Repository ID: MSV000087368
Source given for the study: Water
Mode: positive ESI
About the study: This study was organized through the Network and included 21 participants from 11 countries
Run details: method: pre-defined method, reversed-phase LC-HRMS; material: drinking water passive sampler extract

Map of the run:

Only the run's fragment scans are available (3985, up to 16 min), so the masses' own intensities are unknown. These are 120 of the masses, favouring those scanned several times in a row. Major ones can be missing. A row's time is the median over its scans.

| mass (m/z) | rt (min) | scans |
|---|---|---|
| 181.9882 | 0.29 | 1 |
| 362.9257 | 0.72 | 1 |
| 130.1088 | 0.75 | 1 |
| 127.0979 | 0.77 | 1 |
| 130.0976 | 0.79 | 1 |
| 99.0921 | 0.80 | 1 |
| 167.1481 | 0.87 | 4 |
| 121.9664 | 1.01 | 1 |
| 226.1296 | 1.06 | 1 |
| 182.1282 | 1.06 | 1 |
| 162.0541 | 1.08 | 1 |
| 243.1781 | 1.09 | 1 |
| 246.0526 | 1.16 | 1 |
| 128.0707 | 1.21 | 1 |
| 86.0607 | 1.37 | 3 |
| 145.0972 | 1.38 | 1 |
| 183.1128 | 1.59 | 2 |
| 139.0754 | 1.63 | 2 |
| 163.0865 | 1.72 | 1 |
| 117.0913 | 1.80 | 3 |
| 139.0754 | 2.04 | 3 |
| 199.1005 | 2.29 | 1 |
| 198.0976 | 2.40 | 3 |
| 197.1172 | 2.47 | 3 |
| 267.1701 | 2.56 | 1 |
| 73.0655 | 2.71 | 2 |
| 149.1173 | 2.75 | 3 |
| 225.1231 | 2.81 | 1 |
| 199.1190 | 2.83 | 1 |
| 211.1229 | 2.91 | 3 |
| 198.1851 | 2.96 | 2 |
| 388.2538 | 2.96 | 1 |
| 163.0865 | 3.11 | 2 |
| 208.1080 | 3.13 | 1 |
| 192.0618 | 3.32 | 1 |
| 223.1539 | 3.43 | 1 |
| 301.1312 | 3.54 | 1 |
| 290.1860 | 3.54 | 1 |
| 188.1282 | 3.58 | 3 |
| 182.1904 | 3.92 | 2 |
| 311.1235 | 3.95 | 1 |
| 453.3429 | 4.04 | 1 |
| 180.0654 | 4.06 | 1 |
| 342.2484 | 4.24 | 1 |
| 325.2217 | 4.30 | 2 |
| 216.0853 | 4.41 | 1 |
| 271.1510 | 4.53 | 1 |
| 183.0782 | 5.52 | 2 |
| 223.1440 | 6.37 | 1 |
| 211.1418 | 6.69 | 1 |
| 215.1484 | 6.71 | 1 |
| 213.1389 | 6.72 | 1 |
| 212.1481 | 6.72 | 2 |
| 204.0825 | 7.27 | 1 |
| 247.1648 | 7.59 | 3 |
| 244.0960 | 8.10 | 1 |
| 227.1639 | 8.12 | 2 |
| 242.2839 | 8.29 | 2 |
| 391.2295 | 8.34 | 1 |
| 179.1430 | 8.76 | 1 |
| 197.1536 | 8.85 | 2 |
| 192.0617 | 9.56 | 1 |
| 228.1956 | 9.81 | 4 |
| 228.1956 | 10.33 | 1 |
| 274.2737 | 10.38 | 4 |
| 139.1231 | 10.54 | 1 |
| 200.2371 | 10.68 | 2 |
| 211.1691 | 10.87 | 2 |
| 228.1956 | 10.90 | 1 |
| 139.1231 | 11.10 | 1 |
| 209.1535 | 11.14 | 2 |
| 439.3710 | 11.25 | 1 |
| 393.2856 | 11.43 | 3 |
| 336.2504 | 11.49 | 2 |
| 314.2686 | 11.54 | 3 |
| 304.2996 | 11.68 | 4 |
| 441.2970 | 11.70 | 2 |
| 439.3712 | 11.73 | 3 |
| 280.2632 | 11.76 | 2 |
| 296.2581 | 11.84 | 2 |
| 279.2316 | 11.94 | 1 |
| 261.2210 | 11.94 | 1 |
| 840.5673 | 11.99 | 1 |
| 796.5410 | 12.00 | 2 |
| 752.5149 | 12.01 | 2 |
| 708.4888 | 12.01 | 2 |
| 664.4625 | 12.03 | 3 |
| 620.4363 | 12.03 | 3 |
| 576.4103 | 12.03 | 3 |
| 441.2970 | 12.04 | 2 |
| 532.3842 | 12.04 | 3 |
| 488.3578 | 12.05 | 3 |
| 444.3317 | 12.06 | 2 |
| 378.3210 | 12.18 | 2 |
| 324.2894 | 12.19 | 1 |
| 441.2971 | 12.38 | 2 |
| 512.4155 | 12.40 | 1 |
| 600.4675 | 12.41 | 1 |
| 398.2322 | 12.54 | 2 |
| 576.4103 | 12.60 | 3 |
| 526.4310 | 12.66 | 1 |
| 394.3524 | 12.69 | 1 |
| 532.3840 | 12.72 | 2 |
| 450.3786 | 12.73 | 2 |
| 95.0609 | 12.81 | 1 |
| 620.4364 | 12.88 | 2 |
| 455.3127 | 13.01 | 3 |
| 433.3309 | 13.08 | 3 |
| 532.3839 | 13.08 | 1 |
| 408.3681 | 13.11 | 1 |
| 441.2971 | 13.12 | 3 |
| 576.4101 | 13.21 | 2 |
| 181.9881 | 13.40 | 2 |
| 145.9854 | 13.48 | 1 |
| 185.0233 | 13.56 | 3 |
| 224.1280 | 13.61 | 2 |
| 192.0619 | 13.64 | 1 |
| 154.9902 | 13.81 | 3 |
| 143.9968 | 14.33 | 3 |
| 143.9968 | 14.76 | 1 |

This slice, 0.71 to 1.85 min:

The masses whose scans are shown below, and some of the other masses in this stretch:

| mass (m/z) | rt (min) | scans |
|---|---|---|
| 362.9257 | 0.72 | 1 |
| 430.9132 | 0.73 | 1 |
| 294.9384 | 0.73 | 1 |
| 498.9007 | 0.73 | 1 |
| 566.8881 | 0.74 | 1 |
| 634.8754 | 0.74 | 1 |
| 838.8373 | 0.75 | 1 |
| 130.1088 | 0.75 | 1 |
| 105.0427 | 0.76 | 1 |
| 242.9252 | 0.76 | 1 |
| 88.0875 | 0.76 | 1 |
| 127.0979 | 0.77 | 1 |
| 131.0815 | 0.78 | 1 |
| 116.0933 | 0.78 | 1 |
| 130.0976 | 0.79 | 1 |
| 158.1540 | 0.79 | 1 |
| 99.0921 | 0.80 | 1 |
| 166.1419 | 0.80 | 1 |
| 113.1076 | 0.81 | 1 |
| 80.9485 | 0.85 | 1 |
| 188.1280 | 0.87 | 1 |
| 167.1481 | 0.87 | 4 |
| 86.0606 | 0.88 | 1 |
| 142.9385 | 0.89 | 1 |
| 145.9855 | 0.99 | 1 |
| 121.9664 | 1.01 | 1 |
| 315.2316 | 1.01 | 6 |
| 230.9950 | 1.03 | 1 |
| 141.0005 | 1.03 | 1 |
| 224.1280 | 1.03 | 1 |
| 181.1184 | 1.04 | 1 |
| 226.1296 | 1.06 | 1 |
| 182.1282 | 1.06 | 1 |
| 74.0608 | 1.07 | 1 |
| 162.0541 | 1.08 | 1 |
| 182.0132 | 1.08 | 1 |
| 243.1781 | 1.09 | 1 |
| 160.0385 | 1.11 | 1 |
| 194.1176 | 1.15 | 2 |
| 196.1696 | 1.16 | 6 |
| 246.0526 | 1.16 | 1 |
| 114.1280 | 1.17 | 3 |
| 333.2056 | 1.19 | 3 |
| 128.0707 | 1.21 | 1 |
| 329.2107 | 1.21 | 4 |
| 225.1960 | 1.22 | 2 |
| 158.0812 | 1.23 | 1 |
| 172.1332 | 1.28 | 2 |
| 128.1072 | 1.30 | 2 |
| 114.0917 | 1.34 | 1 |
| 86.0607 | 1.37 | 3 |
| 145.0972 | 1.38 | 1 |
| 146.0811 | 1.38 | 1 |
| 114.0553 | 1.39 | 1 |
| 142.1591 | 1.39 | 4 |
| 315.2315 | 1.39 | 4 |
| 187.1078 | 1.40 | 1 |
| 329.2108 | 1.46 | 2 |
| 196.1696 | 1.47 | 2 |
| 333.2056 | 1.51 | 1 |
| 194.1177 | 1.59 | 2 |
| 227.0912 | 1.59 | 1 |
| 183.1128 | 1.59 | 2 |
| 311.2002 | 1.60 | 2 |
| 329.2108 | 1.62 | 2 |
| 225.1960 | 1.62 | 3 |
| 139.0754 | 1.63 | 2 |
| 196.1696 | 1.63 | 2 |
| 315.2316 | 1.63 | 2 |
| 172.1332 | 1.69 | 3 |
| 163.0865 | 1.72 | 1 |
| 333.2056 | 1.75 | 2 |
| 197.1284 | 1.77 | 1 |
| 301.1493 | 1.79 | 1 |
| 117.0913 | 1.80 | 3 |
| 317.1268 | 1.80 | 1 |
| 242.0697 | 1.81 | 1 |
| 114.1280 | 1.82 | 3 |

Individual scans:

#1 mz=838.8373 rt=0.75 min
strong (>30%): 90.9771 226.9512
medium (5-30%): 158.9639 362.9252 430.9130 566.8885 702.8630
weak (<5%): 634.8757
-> Reads as salt cluster ion.

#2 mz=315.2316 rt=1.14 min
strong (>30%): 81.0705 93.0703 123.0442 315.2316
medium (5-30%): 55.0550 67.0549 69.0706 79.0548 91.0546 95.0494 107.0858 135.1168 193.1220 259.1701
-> C21H31O2+; most likely C21H30O2 as [M+H]+. No structure assigned.
Candidates for C21H30O2 [M+H]+, with the chance of each:
  delta9-Tetrahydrocannabinol, CCCCCc1cc(O)c2c(c1)OC(C)(C)C1CCC(C)=CC21 (0.16)
  Cannabidiol, C=C(C)C1CCC(C)=CC1c1c(O)cc(CCCCC)cc1O (0.14)
  C=C(C)C1CC(C)C=CC1c1c(O)cc(CCCCC)cc1O (0.04)
  C=C(C)C1CCC=C(C)C1c1c(O)cc(CCCCC)cc1O (0.04)
  other (0.62)
Peaks:
  55.0550 C4H7+
  67.0549 C5H7+
  69.0706 C5H9+
  79.0548 C6H7+
  81.0705 C6H9+
  91.0546 C7H7+
  93.0703 C7H9+
  95.0494 C6H7O+
  107.0858 C8H11+
  123.0442 C7H7O2+
  135.1168 C10H15+
  193.1220 C12H17O2+
  259.1701 C17H23O2+ (loss of C4H8)
  315.2316 C21H31O2+ precursor

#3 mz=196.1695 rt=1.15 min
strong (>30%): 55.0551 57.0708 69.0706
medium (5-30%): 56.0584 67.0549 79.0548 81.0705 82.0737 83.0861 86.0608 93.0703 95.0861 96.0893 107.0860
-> Ion formula C12H22NO+; adduct and structure open.
Peaks:
  55.0551 C4H7+
  57.0708 C4H9+
  67.0549 C5H7+
  69.0706 C5H9+
  79.0548 C6H7+
  81.0705 C6H9+
  83.0861 C6H11+
  86.0608 C4H8NO+
  93.0703 C7H9+
  95.0861 C7H11+
  107.0860 C8H11+ (loss of C4H11NO)

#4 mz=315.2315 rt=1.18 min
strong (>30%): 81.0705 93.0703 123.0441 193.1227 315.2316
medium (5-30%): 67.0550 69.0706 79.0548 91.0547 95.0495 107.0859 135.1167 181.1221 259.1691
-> C21H31O2+; most likely C21H30O2 as [M+H]+. No structure assigned.
Candidates for C21H30O2 [M+H]+, with the chance of each:
  delta9-Tetrahydrocannabinol, CCCCCc1cc(O)c2c(c1)OC(C)(C)C1CCC(C)=CC21 (0.16)
  Cannabidiol, C=C(C)C1CCC(C)=CC1c1c(O)cc(CCCCC)cc1O (0.14)
  C=C(C)C1CC(C)C=CC1c1c(O)cc(CCCCC)cc1O (0.04)
  C=C(C)C1CCC=C(C)C1c1c(O)cc(CCCCC)cc1O (0.04)
  other (0.62)
Peaks:
  67.0550 C5H7+
  69.0706 C5H9+
  79.0548 C6H7+
  81.0705 C6H9+
  91.0547 C7H7+
  93.0703 C7H9+
  95.0495 C6H7O+
  107.0859 C8H11+
  123.0441 C7H7O2+
  135.1167 C10H15+
  181.1221 C11H17O2+
  193.1227 C12H17O2+
  259.1691 C17H23O2+ (loss of C4H8)
  315.2316 C21H31O2+ precursor

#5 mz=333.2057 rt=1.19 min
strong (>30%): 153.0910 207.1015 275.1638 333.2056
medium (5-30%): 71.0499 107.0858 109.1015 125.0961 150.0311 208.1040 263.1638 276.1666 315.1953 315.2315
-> C20H29O4+; most likely C20H28O4 as [M+H]+. No structure assigned. Class: Benzopyrans.
Candidates for C20H28O4 [M+H]+, with the chance of each:
  Cannabichromanon, CCCCCc1cc(O)c2c(c1)OC(C)(C)C(CCC(C)=O)C2=O (0.53)
  other (0.47)
Peaks:
  71.0499 C4H7O+
  107.0858 C8H11+
  109.1015 C8H13+
  125.0961 C8H13O+
  150.0311 C8H6O3+•
  153.0910 C9H13O2+
  207.1015 C12H15O3+
  263.1638 C16H23O3+ (loss of C4H6O)
  275.1638 C17H23O3+ (loss of C3H6O)
  315.1953 C20H27O3+ (loss of H2O)
  333.2056 C20H29O4+ precursor

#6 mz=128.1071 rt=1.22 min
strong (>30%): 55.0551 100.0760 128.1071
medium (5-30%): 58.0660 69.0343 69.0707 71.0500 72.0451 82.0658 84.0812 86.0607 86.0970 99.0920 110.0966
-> Ion formula C7H14NO+; adduct and structure open.
Peaks:
  55.0551 C4H7+ (loss of C3H7NO)
  58.0660 C3H8N+ (loss of C4H6O)
  69.0343 C4H5O+ (loss of C3H9N)
  69.0707 C5H9+ (loss of C2H5NO)
  71.0500 C4H7O+ (loss of C3H7N)
  72.0451 C3H6NO+ (loss of C4H8)
  82.0658 C5H8N+ (loss of C2H6O)
  84.0812 C5H10N+ (loss of C2H4O)
  86.0607 C4H8NO+ (loss of C3H6)
  86.0970 C5H12N+ (loss of C2H2O)
  100.0760 C5H10NO+ (loss of C2H4)
  110.0966 C7H12N+ (loss of H2O)
  128.1071 C7H14NO+ precursor

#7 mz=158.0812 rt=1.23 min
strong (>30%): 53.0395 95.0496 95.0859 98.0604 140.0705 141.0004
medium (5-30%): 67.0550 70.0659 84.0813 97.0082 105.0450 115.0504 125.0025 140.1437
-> C7H12NO3+; most likely C7H11NO3 as [M+H]+. No structure assigned.
Peaks:
  53.0395 C4H5+
  67.0550 C5H7+ (loss of C2H5NO3)
  70.0659 C4H8N+ (loss of C3H4O3)
  84.0813 C5H10N+ (loss of C2H2O3)
  95.0496 C6H7O+ (loss of CH5NO2)
  98.0604 C5H8NO+ (loss of C2H4O2)
  140.0705 C7H10NO2+ (loss of H2O)

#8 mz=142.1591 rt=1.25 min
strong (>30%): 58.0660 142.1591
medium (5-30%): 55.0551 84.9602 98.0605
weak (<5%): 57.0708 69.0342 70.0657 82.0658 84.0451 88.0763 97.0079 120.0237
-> Ion formula C9H20N+; adduct and structure open.
Peaks:
  55.0551 C4H7+ (loss of C5H13N)
  57.0708 C4H9+ (loss of C5H11N)
  58.0660 C3H8N+ (loss of C6H12)
  70.0657 C4H8N+ (loss of C5H12)
  142.1591 C9H20N+ precursor

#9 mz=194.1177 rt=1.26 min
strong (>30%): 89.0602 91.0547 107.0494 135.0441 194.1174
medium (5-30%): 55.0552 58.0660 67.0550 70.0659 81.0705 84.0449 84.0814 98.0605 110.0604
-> Ion formula C11H16NO2+; adduct and structure open.
Peaks:
  55.0552 C4H7+
  58.0660 C3H8N+
  67.0550 C5H7+
  70.0659 C4H8N+
  81.0705 C6H9+
  84.0449 C4H6NO+
  84.0814 C5H10N+
  91.0547 C7H7+
  98.0605 C5H8NO+ (loss of C6H8O)
  107.0494 C7H7O+ (loss of C4H9NO)
  110.0604 C6H8NO+ (loss of C5H8O)
  135.0441 C8H7O2+ (loss of C3H9N)
  194.1174 C11H16NO2+ precursor

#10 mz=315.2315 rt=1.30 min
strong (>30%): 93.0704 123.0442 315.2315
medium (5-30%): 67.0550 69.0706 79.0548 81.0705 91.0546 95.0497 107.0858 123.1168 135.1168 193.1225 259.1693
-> C21H31O2+; most likely C21H30O2 as [M+H]+. No structure assigned.
Candidates for C21H30O2 [M+H]+, with the chance of each:
  delta9-Tetrahydrocannabinol, CCCCCc1cc(O)c2c(c1)OC(C)(C)C1CCC(C)=CC21 (0.16)
  Cannabidiol, C=C(C)C1CCC(C)=CC1c1c(O)cc(CCCCC)cc1O (0.14)
  C=C(C)C1CC(C)C=CC1c1c(O)cc(CCCCC)cc1O (0.04)
  C=C(C)C1CCC=C(C)C1c1c(O)cc(CCCCC)cc1O (0.04)
  other (0.62)
Peaks:
  67.0550 C5H7+
  69.0706 C5H9+
  79.0548 C6H7+
  81.0705 C6H9+
  91.0546 C7H7+
  93.0704 C7H9+
  95.0497 C6H7O+
  107.0858 C8H11+
  123.0442 C7H7O2+
  123.1168 C9H15+
  135.1168 C10H15+
  193.1225 C12H17O2+
  259.1693 C17H23O2+ (loss of C4H8)
  315.2315 C21H31O2+ precursor

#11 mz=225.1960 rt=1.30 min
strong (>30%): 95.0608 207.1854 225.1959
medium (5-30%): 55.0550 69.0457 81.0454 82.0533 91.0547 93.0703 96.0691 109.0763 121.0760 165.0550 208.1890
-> C13H25N2O+; most likely C13H24N2O as [M+H]+. No structure assigned.
Candidates for C13H24N2O [M+H]+, with the chance of each:
  1-(1H-imidazol-2-yl)decan-1-ol, CCCCCCCCCC(O)c1ncc[nH]1 (0.31)
  other (0.69)
Peaks:
  55.0550 C4H7+
  69.0457 C3H5N2+
  81.0454 C4H5N2+
  91.0547 C7H7+
  93.0703 C7H9+
  95.0608 C5H7N2+
  109.0763 C6H9N2+
  121.0760 C7H9N2+
  207.1854 C13H23N2+ (loss of H2O)
  225.1959 C13H25N2O+ precursor

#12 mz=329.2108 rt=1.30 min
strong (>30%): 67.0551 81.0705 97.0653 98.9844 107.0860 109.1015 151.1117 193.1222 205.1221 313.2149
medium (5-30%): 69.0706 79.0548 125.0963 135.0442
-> Ion formula C21H29O3+; adduct and structure open.
Peaks:
  67.0551 C5H7+
  69.0706 C5H9+
  79.0548 C6H7+
  81.0705 C6H9+
  97.0653 C6H9O+
  107.0860 C8H11+
  109.1015 C8H13+
  125.0963 C8H13O+
  135.0442 C8H7O2+
  151.1117 C10H15O+
  193.1222 C12H17O2+
  205.1221 C13H17O2+

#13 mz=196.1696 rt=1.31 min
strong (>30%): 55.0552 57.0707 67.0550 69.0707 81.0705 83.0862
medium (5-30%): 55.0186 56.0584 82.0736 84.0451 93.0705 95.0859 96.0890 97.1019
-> Ion formula C12H22NO+; adduct and structure open.
Peaks:
  55.0186 C3H3O+
  55.0552 C4H7+
  57.0707 C4H9+
  67.0550 C5H7+
  69.0707 C5H9+
  81.0705 C6H9+
  83.0862 C6H11+
  84.0451 C4H6NO+
  93.0705 C7H9+
  95.0859 C7H11+
  97.1019 C7H13+ (loss of C5H9NO)

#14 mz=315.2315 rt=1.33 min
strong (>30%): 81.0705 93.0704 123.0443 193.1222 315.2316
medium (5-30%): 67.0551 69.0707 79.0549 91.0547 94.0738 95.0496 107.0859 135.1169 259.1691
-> C21H31O2+; most likely C21H30O2 as [M+H]+. No structure assigned.
Candidates for C21H30O2 [M+H]+, with the chance of each:
  delta9-Tetrahydrocannabinol, CCCCCc1cc(O)c2c(c1)OC(C)(C)C1CCC(C)=CC21 (0.16)
  Cannabidiol, C=C(C)C1CCC(C)=CC1c1c(O)cc(CCCCC)cc1O (0.14)
  C=C(C)C1CC(C)C=CC1c1c(O)cc(CCCCC)cc1O (0.04)
  C=C(C)C1CCC=C(C)C1c1c(O)cc(CCCCC)cc1O (0.04)
  other (0.62)
Peaks:
  67.0551 C5H7+
  69.0707 C5H9+
  79.0549 C6H7+
  81.0705 C6H9+
  91.0547 C7H7+
  93.0704 C7H9+
  95.0496 C6H7O+
  107.0859 C8H11+
  123.0443 C7H7O2+
  135.1169 C10H15+
  193.1222 C12H17O2+
  259.1691 C17H23O2+ (loss of C4H8)
  315.2316 C21H31O2+ precursor

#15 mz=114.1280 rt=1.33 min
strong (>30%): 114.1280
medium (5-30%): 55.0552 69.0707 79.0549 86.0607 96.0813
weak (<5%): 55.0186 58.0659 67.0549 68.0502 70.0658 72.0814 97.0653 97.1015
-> C7H16N+; most likely C7H15N as [M+H]+. No structure assigned.
Candidates for C7H15N [M+H]+, with the chance of each:
  Azocane, C1CCCNCCC1 (0.11)
  2,6-Dimethylpiperidine, CC1CCCC(C)N1 (0.05)
  2-ethylpiperidine, CCC1CCCCN1 (0.05)
  2,4-dimethylpiperidine, CC1CCNC(C)C1 (0.04)
  other (0.75)
Peaks:
  55.0552 C4H7+ (loss of C3H9N)
  58.0659 C3H8N+ (loss of C4H8)
  69.0707 C5H9+ (loss of C2H7N)
  70.0658 C4H8N+ (loss of C3H8)
  72.0814 C4H10N+ (loss of C3H6)
  97.1015 C7H13+ (loss of NH3)
  114.1280 C7H16N+ precursor

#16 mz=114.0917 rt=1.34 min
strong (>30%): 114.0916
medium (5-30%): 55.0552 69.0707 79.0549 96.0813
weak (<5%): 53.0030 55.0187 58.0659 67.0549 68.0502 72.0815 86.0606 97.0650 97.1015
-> Ion formula C6H12NO+; adduct and structure open.
Peaks:
  53.0030 C3HO+
  55.0187 C3H3O+ (loss of C3H9N)
  55.0552 C4H7+ (loss of C2H5NO)
  58.0659 C3H8N+ (loss of C3H4O)
  67.0549 C5H7+ (loss of CH5NO)
  68.0502 C4H6N+ (loss of C2H6O)
  69.0707 C5H9+ (loss of CH3NO)
  72.0815 C4H10N+ (loss of C2H2O)
  79.0549 C6H7+ (loss of H2O + NH3)
  86.0606 C4H8NO+ (loss of C2H4)
  96.0813 C6H10N+ (loss of H2O)
  97.0650 C6H9O+ (loss of NH3)
  114.0916 C6H12NO+ precursor

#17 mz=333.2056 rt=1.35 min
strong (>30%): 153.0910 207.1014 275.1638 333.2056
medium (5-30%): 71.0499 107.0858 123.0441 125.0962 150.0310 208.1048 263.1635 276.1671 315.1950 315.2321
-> C20H29O4+; most likely C20H28O4 as [M+H]+. No structure assigned. Class: Benzopyrans.
Candidates for C20H28O4 [M+H]+, with the chance of each:
  Cannabichromanon, CCCCCc1cc(O)c2c(c1)OC(C)(C)C(CCC(C)=O)C2=O (0.53)
  other (0.47)
Peaks:
  71.0499 C4H7O+
  107.0858 C8H11+
  123.0441 C7H7O2+
  125.0962 C8H13O+
  150.0310 C8H6O3+•
  153.0910 C9H13O2+
  207.1014 C12H15O3+
  275.1638 C17H23O3+ (loss of C3H6O)
  333.2056 C20H29O4+ precursor

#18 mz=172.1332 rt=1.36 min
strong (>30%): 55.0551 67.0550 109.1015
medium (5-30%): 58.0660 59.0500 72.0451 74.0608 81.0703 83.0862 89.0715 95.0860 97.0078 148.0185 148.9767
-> Ion formula C9H18NO2+; adduct and structure open.
Peaks:
  55.0551 C4H7+
  59.0500 C3H7O+
  67.0550 C5H7+
  81.0703 C6H9+ (loss of C3H9NO2)
  83.0862 C6H11+ (loss of C3H7NO2)
  95.0860 C7H11+ (loss of C2H7NO2)
  109.1015 C8H13+ (loss of CH5NO2)

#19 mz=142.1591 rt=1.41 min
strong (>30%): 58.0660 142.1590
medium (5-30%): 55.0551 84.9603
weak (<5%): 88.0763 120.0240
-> Ion formula C9H20N+; adduct and structure open.
Peaks:
  55.0551 C4H7+ (loss of C5H13N)
  58.0660 C3H8N+ (loss of C6H12)
  142.1590 C9H20N+ precursor

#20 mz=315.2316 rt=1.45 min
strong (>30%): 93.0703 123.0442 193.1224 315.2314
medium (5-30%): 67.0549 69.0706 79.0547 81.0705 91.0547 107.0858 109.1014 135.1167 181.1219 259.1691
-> C21H31O2+; most likely C21H30O2 as [M+H]+. No structure assigned.
Candidates for C21H30O2 [M+H]+, with the chance of each:
  delta9-Tetrahydrocannabinol, CCCCCc1cc(O)c2c(c1)OC(C)(C)C1CCC(C)=CC21 (0.16)
  Cannabidiol, C=C(C)C1CCC(C)=CC1c1c(O)cc(CCCCC)cc1O (0.14)
  C=C(C)C1CC(C)C=CC1c1c(O)cc(CCCCC)cc1O (0.04)
  C=C(C)C1CCC=C(C)C1c1c(O)cc(CCCCC)cc1O (0.04)
  other (0.62)
Peaks:
  67.0549 C5H7+
  69.0706 C5H9+
  79.0547 C6H7+
  81.0705 C6H9+
  91.0547 C7H7+
  93.0703 C7H9+
  107.0858 C8H11+
  109.1014 C8H13+
  123.0442 C7H7O2+
  135.1167 C10H15+
  181.1219 C11H17O2+
  193.1224 C12H17O2+
  259.1691 C17H23O2+ (loss of C4H8)
  315.2314 C21H31O2+ precursor

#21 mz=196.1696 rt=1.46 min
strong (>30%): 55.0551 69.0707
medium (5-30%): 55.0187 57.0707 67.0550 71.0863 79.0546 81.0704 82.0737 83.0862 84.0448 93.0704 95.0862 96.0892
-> Ion formula C12H22NO+; adduct and structure open.
Peaks:
  55.0187 C3H3O+
  55.0551 C4H7+
  57.0707 C4H9+
  67.0550 C5H7+
  69.0707 C5H9+
  71.0863 C5H11+
  79.0546 C6H7+
  81.0704 C6H9+
  83.0862 C6H11+
  84.0448 C4H6NO+
  93.0704 C7H9+
  95.0862 C7H11+

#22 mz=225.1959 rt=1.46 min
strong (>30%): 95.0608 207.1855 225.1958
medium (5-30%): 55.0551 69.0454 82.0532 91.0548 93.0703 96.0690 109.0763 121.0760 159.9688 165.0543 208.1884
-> C13H25N2O+; most likely C13H24N2O as [M+H]+. No structure assigned.
Candidates for C13H24N2O [M+H]+, with the chance of each:
  1-(1H-imidazol-2-yl)decan-1-ol, CCCCCCCCCC(O)c1ncc[nH]1 (0.31)
  other (0.69)
Peaks:
  55.0551 C4H7+
  69.0454 C3H5N2+
  91.0548 C7H7+
  93.0703 C7H9+
  95.0608 C5H7N2+
  109.0763 C6H9N2+
  121.0760 C7H9N2+
  207.1855 C13H23N2+ (loss of H2O)
  225.1958 C13H25N2O+ precursor

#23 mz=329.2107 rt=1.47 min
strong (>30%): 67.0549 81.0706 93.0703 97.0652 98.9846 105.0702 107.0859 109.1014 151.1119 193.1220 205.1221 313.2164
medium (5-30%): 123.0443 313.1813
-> Ion formula C21H29O3+; adduct and structure open.
Peaks:
  67.0549 C5H7+
  81.0706 C6H9+
  93.0703 C7H9+
  97.0652 C6H9O+
  105.0702 C8H9+
  107.0859 C8H11+
  109.1014 C8H13+
  123.0443 C7H7O2+
  151.1119 C10H15O+
  193.1220 C12H17O2+
  205.1221 C13H17O2+
  313.1813 C20H25O3+ (loss of CH4)

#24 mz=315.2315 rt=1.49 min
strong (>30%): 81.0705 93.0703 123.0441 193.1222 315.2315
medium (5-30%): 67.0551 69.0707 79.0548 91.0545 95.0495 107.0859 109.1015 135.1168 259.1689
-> C21H31O2+; most likely C21H30O2 as [M+H]+. No structure assigned.
Candidates for C21H30O2 [M+H]+, with the chance of each:
  delta9-Tetrahydrocannabinol, CCCCCc1cc(O)c2c(c1)OC(C)(C)C1CCC(C)=CC21 (0.16)
  Cannabidiol, C=C(C)C1CCC(C)=CC1c1c(O)cc(CCCCC)cc1O (0.14)
  C=C(C)C1CC(C)C=CC1c1c(O)cc(CCCCC)cc1O (0.04)
  C=C(C)C1CCC=C(C)C1c1c(O)cc(CCCCC)cc1O (0.04)
  other (0.62)
Peaks:
  67.0551 C5H7+
  69.0707 C5H9+
  79.0548 C6H7+
  81.0705 C6H9+
  91.0545 C7H7+
  93.0703 C7H9+
  95.0495 C6H7O+
  107.0859 C8H11+
  109.1015 C8H13+
  123.0441 C7H7O2+
  135.1168 C10H15+
  193.1222 C12H17O2+
  259.1689 C17H23O2+ (loss of C4H8)
  315.2315 C21H31O2+ precursor

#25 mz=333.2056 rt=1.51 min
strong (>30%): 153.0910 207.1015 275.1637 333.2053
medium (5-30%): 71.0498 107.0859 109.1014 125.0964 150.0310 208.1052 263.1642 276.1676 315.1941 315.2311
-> C20H29O4+; most likely C20H28O4 as [M+H]+. No structure assigned.
Candidates for C20H28O4 [M+H]+, with the chance of each:
  Cannabichromanon, CCCCCc1cc(O)c2c(c1)OC(C)(C)C(CCC(C)=O)C2=O (0.53)
  other (0.47)
Peaks:
  71.0498 C4H7O+
  107.0859 C8H11+
  109.1014 C8H13+
  125.0964 C8H13O+
  150.0310 C8H6O3+•
  153.0910 C9H13O2+
  207.1015 C12H15O3+
  263.1642 C16H23O3+ (loss of C4H6O)
  275.1637 C17H23O3+ (loss of C3H6O)
  333.2053 C20H29O4+ precursor

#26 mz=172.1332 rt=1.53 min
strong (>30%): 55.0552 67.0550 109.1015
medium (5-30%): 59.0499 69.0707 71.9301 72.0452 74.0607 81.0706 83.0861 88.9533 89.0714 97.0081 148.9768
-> Ion formula C9H18NO2+; adduct and structure open.
Peaks:
  55.0552 C4H7+
  59.0499 C3H7O+
  67.0550 C5H7+
  69.0707 C5H9+
  81.0706 C6H9+ (loss of C3H9NO2)
  83.0861 C6H11+ (loss of C3H7NO2)
  109.1015 C8H13+ (loss of CH5NO2)

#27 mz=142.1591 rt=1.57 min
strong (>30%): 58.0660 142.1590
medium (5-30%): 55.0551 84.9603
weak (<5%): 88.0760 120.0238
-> Ion formula C9H20N+; adduct and structure open.
Peaks:
  55.0551 C4H7+ (loss of C5H13N)
  58.0660 C3H8N+ (loss of C6H12)
  142.1590 C9H20N+ precursor

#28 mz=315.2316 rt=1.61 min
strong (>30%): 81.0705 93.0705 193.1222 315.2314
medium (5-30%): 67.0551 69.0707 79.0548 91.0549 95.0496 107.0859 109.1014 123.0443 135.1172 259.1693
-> C21H31O2+; most likely C21H30O2 as [M+H]+. No structure assigned.
Candidates for C21H30O2 [M+H]+, with the chance of each:
  delta9-Tetrahydrocannabinol, CCCCCc1cc(O)c2c(c1)OC(C)(C)C1CCC(C)=CC21 (0.16)
  Cannabidiol, C=C(C)C1CCC(C)=CC1c1c(O)cc(CCCCC)cc1O (0.14)
  C=C(C)C1CC(C)C=CC1c1c(O)cc(CCCCC)cc1O (0.04)
  C=C(C)C1CCC=C(C)C1c1c(O)cc(CCCCC)cc1O (0.04)
  other (0.62)
Peaks:
  67.0551 C5H7+
  69.0707 C5H9+
  79.0548 C6H7+
  81.0705 C6H9+
  91.0549 C7H7+
  93.0705 C7H9+
  95.0496 C6H7O+
  107.0859 C8H11+
  109.1014 C8H13+
  123.0443 C7H7O2+
  135.1172 C10H15+
  193.1222 C12H17O2+
  259.1693 C17H23O2+ (loss of C4H8)
  315.2314 C21H31O2+ precursor

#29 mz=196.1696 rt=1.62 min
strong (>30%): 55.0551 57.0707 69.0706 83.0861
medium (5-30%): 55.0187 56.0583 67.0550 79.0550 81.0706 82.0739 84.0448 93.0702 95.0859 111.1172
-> Ion formula C12H22NO+; adduct and structure open.
Peaks:
  55.0187 C3H3O+
  55.0551 C4H7+
  57.0707 C4H9+
  67.0550 C5H7+
  69.0706 C5H9+
  79.0550 C6H7+
  81.0706 C6H9+
  83.0861 C6H11+
  84.0448 C4H6NO+
  93.0702 C7H9+
  95.0859 C7H11+
  111.1172 C8H15+ (loss of C4H7NO)

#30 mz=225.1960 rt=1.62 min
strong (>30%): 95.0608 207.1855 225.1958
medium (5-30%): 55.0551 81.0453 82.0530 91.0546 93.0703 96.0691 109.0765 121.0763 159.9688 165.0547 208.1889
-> C13H25N2O+; most likely C13H24N2O as [M+H]+. No structure assigned.
Candidates for C13H24N2O [M+H]+, with the chance of each:
  1-(1H-imidazol-2-yl)decan-1-ol, CCCCCCCCCC(O)c1ncc[nH]1 (0.31)
  other (0.69)
Peaks:
  55.0551 C4H7+
  81.0453 C4H5N2+
  91.0546 C7H7+
  93.0703 C7H9+
  95.0608 C5H7N2+
  109.0765 C6H9N2+
  121.0763 C7H9N2+
  207.1855 C13H23N2+ (loss of H2O)
  225.1958 C13H25N2O+ precursor

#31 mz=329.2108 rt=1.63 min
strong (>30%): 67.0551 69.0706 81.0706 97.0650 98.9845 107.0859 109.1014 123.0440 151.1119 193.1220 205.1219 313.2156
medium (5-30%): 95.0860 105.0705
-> Ion formula C21H29O3+; adduct and structure open.
Peaks:
  67.0551 C5H7+
  69.0706 C5H9+
  81.0706 C6H9+
  95.0860 C7H11+
  97.0650 C6H9O+
  105.0705 C8H9+
  107.0859 C8H11+
  109.1014 C8H13+
  123.0440 C7H7O2+
  151.1119 C10H15O+
  193.1220 C12H17O2+
  205.1219 C13H17O2+

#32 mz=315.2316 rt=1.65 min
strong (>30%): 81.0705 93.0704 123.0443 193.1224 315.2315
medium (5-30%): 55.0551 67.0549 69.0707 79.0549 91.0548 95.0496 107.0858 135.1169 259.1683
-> C21H31O2+; most likely C21H30O2 as [M+H]+. No structure assigned.
Candidates for C21H30O2 [M+H]+, with the chance of each:
  delta9-Tetrahydrocannabinol, CCCCCc1cc(O)c2c(c1)OC(C)(C)C1CCC(C)=CC21 (0.16)
  Cannabidiol, C=C(C)C1CCC(C)=CC1c1c(O)cc(CCCCC)cc1O (0.14)
  C=C(C)C1CC(C)C=CC1c1c(O)cc(CCCCC)cc1O (0.04)
  C=C(C)C1CCC=C(C)C1c1c(O)cc(CCCCC)cc1O (0.04)
  other (0.62)
Peaks:
  55.0551 C4H7+
  67.0549 C5H7+
  69.0707 C5H9+
  79.0549 C6H7+
  81.0705 C6H9+
  91.0548 C7H7+
  93.0704 C7H9+
  95.0496 C6H7O+
  107.0858 C8H11+
  123.0443 C7H7O2+
  135.1169 C10H15+
  193.1224 C12H17O2+
  315.2315 C21H31O2+ precursor

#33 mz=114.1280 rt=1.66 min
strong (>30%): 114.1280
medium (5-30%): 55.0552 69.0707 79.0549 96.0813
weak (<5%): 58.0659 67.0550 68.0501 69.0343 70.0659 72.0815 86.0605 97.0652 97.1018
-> Ion formula C7H16N+; adduct and structure open.
Peaks:
  55.0552 C4H7+ (loss of C3H9N)
  58.0659 C3H8N+ (loss of C4H8)
  69.0707 C5H9+ (loss of C2H7N)
  70.0659 C4H8N+ (loss of C3H8)
  72.0815 C4H10N+ (loss of C3H6)
  97.1018 C7H13+ (loss of NH3)
  114.1280 C7H16N+ precursor

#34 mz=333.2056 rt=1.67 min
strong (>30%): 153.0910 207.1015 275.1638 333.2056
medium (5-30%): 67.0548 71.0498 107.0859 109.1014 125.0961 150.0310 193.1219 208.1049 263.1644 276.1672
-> C20H29O4+; most likely C20H28O4 as [M+H]+. No structure assigned.
Candidates for C20H28O4 [M+H]+, with the chance of each:
  Cannabichromanon, CCCCCc1cc(O)c2c(c1)OC(C)(C)C(CCC(C)=O)C2=O (0.53)
  other (0.47)
Peaks:
  67.0548 C5H7+
  71.0498 C4H7O+
  107.0859 C8H11+
  109.1014 C8H13+
  125.0961 C8H13O+
  150.0310 C8H6O3+•
  153.0910 C9H13O2+
  193.1219 C12H17O2+
  207.1015 C12H15O3+
  263.1644 C16H23O3+ (loss of C4H6O)
  275.1638 C17H23O3+ (loss of C3H6O)
  333.2056 C20H29O4+ precursor

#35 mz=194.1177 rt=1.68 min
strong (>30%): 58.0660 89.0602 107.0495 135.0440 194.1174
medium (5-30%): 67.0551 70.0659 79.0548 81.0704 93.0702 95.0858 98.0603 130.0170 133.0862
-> Ion formula C11H16NO2+; adduct and structure open.
Peaks:
  58.0660 C3H8N+
  67.0551 C5H7+
  70.0659 C4H8N+
  79.0548 C6H7+
  81.0704 C6H9+
  93.0702 C7H9+
  95.0858 C7H11+ (loss of C4H5NO2)
  98.0603 C5H8NO+ (loss of C6H8O)
  107.0495 C7H7O+ (loss of C4H9NO)
  135.0440 C8H7O2+ (loss of C3H9N)
  194.1174 C11H16NO2+ precursor

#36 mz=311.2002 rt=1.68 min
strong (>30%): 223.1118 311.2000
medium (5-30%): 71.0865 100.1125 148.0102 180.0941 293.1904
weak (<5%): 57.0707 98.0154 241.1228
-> Ion formula C21H27O2+; adduct and structure open. Class: Benzopyrans.
Peaks:
  57.0707 C4H9+
  71.0865 C5H11+
  180.0941 C14H12+•
  223.1118 C16H15O+ (loss of C5H12O)
  241.1228 C16H17O2+ (loss of C5H10)
  293.1904 C21H25O+ (loss of H2O)
  311.2000 C21H27O2+ precursor

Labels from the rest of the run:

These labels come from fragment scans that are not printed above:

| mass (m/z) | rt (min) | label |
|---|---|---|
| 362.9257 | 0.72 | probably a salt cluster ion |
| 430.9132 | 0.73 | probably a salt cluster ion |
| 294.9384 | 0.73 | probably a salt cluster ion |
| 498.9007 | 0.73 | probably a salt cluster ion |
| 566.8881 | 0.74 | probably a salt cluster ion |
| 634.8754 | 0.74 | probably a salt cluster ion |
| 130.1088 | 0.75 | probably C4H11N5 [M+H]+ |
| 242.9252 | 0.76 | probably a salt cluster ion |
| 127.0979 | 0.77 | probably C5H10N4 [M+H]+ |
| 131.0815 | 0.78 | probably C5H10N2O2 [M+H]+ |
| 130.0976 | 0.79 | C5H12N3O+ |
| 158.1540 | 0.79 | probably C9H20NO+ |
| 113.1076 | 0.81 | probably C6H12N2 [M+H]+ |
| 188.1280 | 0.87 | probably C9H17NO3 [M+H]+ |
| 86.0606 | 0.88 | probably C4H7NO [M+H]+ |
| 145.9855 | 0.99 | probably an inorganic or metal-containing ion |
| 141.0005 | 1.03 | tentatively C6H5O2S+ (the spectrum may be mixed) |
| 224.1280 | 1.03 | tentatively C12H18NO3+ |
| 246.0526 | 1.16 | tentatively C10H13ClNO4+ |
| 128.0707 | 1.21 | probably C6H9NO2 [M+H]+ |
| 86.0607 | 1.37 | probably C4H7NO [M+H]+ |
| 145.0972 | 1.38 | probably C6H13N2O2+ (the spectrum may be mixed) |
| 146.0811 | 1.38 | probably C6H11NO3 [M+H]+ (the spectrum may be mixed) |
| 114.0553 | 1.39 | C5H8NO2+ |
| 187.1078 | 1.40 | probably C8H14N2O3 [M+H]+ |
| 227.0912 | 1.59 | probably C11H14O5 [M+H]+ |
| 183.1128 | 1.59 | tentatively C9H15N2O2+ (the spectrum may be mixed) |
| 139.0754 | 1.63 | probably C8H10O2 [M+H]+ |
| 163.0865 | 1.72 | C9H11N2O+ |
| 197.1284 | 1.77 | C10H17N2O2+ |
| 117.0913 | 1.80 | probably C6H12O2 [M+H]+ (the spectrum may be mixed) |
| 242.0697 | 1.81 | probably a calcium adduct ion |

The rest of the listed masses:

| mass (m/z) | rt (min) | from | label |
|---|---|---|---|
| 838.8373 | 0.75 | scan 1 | probably a salt cluster ion |
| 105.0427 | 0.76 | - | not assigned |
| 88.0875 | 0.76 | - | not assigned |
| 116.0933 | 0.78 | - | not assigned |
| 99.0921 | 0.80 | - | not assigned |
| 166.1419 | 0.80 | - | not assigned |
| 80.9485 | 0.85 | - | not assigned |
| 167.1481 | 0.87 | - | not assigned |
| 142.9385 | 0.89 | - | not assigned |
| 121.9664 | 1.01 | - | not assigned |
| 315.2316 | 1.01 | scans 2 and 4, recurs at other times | probably C21H30O2 [M+H]+ (perhaps background, or a peak's tail) |
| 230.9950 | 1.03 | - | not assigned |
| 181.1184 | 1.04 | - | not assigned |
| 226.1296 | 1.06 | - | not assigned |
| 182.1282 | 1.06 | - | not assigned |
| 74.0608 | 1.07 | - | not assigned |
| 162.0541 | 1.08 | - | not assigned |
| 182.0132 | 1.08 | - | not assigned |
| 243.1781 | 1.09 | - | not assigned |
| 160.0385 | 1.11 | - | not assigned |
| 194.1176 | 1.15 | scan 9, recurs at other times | C11H16NO2+ (perhaps background, or a peak's tail) |
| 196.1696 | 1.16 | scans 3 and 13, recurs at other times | C12H22NO+ (perhaps background, or a peak's tail) |
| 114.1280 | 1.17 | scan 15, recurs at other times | probably C7H15N [M+H]+ (perhaps background, or a peak's tail) |
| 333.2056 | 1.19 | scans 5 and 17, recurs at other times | probably C20H28O4 [M+H]+ (perhaps background, or a peak's tail) |
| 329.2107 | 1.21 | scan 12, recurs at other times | C21H29O3+ (perhaps background, or a peak's tail) |
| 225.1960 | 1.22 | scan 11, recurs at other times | probably C13H24N2O [M+H]+ (perhaps background, or a peak's tail) |
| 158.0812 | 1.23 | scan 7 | probably C7H11NO3 [M+H]+ |
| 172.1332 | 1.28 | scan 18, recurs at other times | C9H18NO2+ (perhaps background, or a peak's tail) |
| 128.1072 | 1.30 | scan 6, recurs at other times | C7H14NO+ (perhaps background, or a peak's tail) |
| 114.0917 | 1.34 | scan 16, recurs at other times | C6H12NO+ (perhaps background, or a peak's tail) |
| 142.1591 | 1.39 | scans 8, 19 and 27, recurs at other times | C9H20N+ (perhaps background, or a peak's tail) |
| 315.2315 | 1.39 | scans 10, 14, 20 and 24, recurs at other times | probably C21H30O2 [M+H]+ (perhaps background, or a peak's tail) |
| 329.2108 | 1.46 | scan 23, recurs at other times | C21H29O3+ (perhaps background, or a peak's tail) |
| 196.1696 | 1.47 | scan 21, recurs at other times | C12H22NO+ (perhaps background, or a peak's tail) |
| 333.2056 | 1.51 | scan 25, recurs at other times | probably C20H28O4 [M+H]+ (perhaps background, or a peak's tail) |
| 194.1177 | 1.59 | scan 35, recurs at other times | C11H16NO2+ (perhaps background, or a peak's tail) |
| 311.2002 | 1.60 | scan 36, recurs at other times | C21H27O2+ (perhaps background, or a peak's tail) |
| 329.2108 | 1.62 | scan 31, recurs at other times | C21H29O3+ (perhaps background, or a peak's tail) |
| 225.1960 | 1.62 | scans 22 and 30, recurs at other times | probably C13H24N2O [M+H]+ (perhaps background, or a peak's tail) |
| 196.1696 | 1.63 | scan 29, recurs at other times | C12H22NO+ (perhaps background, or a peak's tail) |
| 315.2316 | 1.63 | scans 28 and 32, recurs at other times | probably C21H30O2 [M+H]+ (perhaps background, or a peak's tail) |
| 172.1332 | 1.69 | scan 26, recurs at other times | C9H18NO2+ (perhaps background, or a peak's tail) |
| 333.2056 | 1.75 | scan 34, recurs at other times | probably C20H28O4 [M+H]+ (perhaps background, or a peak's tail) |
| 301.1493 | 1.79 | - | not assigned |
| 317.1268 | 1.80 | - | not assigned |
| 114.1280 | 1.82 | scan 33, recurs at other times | C7H16N+ (perhaps background, or a peak's tail) |